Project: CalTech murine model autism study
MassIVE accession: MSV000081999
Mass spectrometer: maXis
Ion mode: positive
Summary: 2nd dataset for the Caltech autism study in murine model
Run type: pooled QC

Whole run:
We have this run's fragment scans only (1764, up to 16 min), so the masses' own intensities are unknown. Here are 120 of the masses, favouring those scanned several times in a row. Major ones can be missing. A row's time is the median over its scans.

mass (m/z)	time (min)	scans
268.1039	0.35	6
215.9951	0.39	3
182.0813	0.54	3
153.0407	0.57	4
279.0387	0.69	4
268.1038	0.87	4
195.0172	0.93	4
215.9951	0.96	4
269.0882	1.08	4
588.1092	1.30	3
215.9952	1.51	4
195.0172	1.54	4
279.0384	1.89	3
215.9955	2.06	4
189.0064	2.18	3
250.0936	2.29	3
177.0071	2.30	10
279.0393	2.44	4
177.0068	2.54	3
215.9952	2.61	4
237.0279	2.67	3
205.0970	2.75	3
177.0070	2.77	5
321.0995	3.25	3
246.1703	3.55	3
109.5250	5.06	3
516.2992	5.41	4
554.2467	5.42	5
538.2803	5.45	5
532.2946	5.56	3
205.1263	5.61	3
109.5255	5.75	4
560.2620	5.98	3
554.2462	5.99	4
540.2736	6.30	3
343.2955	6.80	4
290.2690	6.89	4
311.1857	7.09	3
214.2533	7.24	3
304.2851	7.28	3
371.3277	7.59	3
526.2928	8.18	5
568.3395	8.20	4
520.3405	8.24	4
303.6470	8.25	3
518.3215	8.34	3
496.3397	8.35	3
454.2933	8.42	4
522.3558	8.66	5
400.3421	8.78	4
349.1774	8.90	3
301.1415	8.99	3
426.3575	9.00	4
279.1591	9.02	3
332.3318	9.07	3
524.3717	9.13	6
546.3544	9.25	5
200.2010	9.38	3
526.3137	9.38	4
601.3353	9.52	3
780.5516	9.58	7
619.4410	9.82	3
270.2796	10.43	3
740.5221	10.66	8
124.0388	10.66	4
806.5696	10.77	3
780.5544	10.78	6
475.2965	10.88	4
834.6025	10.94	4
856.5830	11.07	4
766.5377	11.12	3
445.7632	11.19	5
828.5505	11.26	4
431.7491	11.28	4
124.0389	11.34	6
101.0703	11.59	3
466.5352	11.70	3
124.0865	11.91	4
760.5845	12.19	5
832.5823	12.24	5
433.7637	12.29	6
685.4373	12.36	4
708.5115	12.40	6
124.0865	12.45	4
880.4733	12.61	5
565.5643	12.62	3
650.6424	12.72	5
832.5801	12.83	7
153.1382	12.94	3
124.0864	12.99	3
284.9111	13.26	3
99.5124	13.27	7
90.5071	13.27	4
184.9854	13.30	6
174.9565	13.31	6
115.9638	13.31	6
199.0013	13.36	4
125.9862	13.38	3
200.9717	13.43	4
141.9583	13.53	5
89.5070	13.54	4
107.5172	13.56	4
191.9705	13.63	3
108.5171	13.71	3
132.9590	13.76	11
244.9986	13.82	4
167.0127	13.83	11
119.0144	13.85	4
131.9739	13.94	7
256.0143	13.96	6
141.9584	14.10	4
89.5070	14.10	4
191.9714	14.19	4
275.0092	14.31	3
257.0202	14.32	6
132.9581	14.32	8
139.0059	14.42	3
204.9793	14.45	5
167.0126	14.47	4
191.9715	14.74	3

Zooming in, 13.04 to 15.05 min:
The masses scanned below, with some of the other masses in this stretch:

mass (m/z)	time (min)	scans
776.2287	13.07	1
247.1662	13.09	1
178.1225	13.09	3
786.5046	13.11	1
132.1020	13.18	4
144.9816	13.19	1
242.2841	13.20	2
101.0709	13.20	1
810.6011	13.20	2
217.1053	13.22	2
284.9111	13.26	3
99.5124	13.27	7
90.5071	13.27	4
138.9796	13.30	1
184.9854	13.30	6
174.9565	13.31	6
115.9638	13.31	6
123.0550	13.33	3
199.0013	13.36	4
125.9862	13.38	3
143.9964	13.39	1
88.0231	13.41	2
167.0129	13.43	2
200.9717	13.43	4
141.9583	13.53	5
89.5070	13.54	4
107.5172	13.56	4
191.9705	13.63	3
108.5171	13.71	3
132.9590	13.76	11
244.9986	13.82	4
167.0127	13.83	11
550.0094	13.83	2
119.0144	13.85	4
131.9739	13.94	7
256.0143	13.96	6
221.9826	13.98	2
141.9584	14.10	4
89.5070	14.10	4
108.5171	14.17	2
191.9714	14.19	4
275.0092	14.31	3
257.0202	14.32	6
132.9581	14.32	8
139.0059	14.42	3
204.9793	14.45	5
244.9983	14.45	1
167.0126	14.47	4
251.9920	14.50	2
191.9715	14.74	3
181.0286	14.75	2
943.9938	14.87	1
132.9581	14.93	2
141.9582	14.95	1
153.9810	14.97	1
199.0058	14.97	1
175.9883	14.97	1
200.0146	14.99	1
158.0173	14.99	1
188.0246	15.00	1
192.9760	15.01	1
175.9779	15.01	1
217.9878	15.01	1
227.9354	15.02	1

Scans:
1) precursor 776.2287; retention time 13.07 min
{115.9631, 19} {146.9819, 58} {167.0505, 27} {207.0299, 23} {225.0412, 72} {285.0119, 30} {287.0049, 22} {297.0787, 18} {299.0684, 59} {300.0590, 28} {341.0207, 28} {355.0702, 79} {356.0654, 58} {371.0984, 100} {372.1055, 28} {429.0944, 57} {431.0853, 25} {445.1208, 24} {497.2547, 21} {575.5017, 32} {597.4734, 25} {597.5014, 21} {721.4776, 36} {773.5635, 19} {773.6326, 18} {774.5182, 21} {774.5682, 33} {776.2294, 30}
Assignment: Reads as siloxane background ion. This scan alone may not settle the call.

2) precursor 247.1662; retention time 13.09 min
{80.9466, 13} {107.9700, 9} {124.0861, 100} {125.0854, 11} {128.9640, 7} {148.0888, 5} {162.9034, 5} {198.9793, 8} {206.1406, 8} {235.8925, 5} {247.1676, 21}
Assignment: Ion formula probably C12H19N6+. This scan alone may not settle the call.
Peak assignments: 124.0861 C6H10N3+ (C6H9N3 lost) | 206.1406 C10H16N5+ (C2H3N lost) | 247.1676 C12H19N6+ precursor

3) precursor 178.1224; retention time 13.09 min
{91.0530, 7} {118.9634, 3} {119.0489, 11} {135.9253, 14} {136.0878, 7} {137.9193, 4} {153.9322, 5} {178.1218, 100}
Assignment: Ion formula C11H16NO+; adduct and structure open. This scan alone may not settle the call.

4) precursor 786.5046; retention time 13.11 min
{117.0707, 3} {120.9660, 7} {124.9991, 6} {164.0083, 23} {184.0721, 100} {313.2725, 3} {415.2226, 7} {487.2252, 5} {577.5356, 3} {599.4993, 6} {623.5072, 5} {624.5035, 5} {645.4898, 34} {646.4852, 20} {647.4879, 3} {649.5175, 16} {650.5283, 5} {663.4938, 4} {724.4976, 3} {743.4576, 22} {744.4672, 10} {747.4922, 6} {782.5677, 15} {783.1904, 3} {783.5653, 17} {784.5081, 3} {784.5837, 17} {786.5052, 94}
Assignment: Ion formula probably C43H74NNaO8P+.
Peak assignments: 164.0083 C2H8NNaO4P+ | 646.4852 C42H64NO4+ | 649.5175 C41H70NaO4+ (C2H4NO4P lost) | 743.4576 C41H69NaO8P+ (C2H5N lost) | 786.5052 C43H74NNaO8P+ precursor

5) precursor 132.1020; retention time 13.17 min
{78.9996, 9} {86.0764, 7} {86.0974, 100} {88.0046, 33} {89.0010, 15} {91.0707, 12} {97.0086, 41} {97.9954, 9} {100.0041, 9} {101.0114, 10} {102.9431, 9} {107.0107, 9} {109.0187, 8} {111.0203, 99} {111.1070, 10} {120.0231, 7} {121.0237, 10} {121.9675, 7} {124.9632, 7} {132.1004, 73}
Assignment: C6H14NO2+; most likely C6H13NO2 as [M+H]+. No structure assigned. Much of the strong signal is not assigned to this ion.

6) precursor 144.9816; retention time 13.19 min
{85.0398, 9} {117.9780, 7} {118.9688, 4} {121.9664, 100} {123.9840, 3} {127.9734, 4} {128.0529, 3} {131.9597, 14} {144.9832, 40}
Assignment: Reads as inorganic or metal-containing ion.

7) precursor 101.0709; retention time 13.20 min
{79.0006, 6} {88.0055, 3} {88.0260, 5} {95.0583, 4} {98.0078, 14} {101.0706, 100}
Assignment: Ion formula probably C4H9N2O+.

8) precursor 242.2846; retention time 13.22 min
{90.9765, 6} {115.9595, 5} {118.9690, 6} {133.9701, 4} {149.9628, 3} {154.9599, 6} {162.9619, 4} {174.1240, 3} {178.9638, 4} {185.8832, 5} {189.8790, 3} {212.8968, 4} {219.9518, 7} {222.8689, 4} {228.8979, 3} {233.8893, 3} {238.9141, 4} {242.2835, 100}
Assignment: Ion formula probably C16H36N+.

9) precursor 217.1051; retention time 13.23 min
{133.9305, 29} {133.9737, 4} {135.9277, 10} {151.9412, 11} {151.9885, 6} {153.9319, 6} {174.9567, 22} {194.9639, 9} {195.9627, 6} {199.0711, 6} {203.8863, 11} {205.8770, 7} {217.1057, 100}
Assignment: Reads as inorganic or metal-containing ion. This scan alone may not settle the call.

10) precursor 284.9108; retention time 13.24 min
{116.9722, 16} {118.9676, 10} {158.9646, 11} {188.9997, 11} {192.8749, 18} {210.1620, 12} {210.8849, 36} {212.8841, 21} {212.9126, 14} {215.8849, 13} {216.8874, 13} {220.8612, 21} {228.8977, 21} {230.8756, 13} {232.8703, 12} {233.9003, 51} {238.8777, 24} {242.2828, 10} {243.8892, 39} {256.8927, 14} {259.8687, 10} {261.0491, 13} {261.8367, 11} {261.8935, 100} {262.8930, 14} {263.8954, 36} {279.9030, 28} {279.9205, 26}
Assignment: Reads as inorganic or metal-containing ion. This scan alone may not settle the call.

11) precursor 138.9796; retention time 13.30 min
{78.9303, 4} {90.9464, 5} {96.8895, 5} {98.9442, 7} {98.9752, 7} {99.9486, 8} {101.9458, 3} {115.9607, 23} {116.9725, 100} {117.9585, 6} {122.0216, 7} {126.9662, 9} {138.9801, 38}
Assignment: Reads as inorganic or metal-containing ion.

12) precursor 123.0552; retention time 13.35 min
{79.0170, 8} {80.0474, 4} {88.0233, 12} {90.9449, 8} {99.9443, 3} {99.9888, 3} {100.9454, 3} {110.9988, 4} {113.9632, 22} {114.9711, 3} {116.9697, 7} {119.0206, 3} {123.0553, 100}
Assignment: Ion formula probably C6H7N2O+.

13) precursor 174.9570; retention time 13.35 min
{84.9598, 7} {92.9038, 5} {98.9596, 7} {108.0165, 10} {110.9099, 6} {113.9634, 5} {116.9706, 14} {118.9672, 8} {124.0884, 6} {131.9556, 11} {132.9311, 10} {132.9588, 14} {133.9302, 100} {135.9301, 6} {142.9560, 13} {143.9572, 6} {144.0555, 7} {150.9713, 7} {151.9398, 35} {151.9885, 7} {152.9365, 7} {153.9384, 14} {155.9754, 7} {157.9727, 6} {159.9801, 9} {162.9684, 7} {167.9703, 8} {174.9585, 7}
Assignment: Reads as inorganic or metal-containing ion. This scan alone may not settle the call.

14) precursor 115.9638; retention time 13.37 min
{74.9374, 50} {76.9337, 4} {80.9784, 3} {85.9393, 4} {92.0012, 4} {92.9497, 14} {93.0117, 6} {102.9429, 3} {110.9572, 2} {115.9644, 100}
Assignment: Reads as inorganic or metal-containing ion.

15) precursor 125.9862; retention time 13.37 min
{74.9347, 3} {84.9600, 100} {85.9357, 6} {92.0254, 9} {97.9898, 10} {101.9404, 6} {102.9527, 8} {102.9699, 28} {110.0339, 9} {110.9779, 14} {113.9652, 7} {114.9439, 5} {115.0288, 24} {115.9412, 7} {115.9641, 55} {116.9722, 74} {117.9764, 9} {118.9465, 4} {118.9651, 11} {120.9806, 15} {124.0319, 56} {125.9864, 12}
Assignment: Reads as inorganic or metal-containing ion.

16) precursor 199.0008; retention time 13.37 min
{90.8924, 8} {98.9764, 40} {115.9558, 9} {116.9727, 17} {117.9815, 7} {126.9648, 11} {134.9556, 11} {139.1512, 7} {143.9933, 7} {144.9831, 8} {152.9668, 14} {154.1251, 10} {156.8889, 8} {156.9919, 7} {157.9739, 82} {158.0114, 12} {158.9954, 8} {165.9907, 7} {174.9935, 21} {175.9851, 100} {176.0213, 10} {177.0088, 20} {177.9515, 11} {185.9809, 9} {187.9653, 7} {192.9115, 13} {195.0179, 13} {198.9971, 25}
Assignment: Reads as inorganic or metal-containing ion. This scan alone may not settle the call.

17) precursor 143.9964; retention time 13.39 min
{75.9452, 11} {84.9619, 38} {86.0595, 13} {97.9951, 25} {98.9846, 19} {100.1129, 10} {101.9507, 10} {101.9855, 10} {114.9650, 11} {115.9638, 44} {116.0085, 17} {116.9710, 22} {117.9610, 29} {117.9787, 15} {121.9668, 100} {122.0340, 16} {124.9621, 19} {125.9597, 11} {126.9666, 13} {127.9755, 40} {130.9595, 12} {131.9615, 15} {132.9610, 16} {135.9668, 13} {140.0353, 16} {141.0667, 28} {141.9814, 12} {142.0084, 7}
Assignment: Reads as inorganic or metal-containing ion. This scan alone may not settle the call.

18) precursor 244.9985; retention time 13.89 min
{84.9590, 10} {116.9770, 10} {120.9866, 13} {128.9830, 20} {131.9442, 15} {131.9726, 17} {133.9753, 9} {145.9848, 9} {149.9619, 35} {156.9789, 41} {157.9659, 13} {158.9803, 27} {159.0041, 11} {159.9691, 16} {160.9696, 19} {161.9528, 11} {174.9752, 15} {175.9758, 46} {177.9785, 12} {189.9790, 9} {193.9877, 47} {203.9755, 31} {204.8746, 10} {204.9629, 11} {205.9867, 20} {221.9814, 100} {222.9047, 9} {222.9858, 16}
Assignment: Reads as inorganic or metal-containing ion. This scan alone may not settle the call.

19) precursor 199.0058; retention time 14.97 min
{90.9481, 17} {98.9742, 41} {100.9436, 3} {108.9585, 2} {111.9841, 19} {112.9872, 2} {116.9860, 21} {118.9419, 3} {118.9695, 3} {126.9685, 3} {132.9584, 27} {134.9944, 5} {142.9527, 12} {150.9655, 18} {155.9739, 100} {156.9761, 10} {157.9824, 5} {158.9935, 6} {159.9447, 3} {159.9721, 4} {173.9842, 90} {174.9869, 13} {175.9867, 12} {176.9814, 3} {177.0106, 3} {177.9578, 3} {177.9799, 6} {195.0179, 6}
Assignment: Reads as inorganic or metal-containing ion.

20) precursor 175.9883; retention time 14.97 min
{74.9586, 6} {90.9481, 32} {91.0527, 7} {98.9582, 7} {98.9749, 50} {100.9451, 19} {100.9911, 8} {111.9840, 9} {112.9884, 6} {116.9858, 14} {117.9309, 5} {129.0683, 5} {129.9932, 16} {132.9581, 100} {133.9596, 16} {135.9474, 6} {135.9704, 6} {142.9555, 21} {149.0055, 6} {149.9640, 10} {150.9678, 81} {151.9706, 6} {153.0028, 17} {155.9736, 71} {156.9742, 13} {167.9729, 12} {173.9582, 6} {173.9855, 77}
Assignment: Reads as inorganic or metal-containing ion.

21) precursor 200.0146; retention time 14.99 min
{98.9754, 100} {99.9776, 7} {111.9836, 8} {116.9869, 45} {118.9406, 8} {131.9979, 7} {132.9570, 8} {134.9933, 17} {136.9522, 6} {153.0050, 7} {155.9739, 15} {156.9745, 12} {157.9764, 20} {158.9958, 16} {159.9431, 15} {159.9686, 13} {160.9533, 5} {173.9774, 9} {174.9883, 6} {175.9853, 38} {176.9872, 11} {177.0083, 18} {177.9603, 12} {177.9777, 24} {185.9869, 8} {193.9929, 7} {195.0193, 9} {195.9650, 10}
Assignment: Reads as inorganic or metal-containing ion.

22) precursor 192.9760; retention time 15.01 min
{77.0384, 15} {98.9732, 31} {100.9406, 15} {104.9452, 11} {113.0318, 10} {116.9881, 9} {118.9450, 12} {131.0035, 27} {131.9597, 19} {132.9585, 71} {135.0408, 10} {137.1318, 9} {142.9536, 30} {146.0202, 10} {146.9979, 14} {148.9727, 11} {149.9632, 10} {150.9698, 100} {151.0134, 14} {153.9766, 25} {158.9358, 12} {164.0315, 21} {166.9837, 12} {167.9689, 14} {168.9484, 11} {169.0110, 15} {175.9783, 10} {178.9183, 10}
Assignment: Unknown.

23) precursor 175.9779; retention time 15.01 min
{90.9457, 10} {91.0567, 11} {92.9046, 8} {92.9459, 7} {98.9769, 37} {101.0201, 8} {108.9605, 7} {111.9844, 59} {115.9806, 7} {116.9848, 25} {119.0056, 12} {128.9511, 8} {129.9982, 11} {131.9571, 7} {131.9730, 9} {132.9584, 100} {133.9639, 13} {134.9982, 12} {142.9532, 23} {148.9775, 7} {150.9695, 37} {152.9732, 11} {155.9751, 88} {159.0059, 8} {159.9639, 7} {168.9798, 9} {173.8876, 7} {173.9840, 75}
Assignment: Not annotated.

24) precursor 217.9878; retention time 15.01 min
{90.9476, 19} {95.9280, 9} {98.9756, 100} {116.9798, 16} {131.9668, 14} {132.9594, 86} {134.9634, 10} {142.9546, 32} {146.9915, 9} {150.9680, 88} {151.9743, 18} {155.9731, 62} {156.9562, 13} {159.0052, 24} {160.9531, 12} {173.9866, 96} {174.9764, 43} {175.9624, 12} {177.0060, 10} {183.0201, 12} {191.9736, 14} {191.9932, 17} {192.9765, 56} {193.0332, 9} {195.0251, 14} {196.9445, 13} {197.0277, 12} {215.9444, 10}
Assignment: Reads as inorganic or metal-containing ion. This scan alone may not settle the call.

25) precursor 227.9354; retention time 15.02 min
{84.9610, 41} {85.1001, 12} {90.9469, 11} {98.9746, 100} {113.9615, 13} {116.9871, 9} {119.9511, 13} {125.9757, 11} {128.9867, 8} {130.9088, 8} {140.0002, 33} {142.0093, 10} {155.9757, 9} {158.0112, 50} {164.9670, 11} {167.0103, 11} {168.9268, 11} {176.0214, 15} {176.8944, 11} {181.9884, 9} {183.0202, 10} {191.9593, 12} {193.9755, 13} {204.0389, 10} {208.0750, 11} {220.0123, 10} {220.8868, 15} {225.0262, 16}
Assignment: Precursor loses HCl to 191.9593.

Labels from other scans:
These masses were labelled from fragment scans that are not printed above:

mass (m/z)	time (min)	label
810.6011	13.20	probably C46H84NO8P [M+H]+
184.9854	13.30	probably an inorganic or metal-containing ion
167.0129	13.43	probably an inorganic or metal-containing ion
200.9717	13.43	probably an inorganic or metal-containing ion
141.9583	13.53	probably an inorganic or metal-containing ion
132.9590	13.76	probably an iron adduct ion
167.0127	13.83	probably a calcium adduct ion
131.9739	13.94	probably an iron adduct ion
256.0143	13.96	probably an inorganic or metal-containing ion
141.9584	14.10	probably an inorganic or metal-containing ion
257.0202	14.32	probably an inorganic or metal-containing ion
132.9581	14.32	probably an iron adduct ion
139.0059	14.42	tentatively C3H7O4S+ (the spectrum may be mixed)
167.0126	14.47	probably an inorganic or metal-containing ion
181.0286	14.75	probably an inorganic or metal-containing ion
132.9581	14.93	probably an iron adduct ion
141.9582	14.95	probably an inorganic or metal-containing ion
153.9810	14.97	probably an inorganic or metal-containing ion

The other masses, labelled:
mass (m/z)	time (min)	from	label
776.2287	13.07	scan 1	probably a siloxane background ion
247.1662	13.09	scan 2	tentatively C12H19N6+
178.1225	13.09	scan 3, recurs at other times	probably C11H16NO+ (perhaps background, or a peak's tail)
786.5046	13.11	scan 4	tentatively C43H74NNaO8P+
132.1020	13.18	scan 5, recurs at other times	probably C6H13NO2 [M+H]+ (the spectrum may be mixed) (perhaps background, or a peak's tail)
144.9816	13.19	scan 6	probably an inorganic or metal-containing ion
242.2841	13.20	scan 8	tentatively C16H36N+
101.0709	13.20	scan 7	tentatively C4H9N2O+
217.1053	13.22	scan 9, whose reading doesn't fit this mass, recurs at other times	unknown (perhaps background, or a peak's tail)
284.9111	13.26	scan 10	probably an inorganic or metal-containing ion
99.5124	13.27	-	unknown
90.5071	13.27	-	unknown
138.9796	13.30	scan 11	probably an inorganic or metal-containing ion
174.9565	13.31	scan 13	probably an inorganic or metal-containing ion
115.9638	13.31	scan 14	probably an inorganic or metal-containing ion
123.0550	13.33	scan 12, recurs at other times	tentatively C6H7N2O+ (perhaps background, or a peak's tail)
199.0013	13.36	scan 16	probably an inorganic or metal-containing ion
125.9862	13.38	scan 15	probably an inorganic or metal-containing ion
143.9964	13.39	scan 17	probably an inorganic or metal-containing ion
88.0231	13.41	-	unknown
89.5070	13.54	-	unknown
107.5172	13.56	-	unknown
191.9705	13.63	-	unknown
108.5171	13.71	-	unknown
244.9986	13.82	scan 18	probably an inorganic or metal-containing ion
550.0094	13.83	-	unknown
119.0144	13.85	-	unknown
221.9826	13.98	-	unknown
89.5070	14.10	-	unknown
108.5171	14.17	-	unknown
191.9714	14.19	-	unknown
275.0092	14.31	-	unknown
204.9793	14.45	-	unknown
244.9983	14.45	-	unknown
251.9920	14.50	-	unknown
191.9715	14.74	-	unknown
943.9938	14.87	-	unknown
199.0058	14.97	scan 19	probably an inorganic or metal-containing ion
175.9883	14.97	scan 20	probably an inorganic or metal-containing ion
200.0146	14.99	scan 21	probably an inorganic or metal-containing ion
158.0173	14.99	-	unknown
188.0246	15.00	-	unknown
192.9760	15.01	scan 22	unknown
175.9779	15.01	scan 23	unknown
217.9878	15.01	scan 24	probably an inorganic or metal-containing ion
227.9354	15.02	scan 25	unknown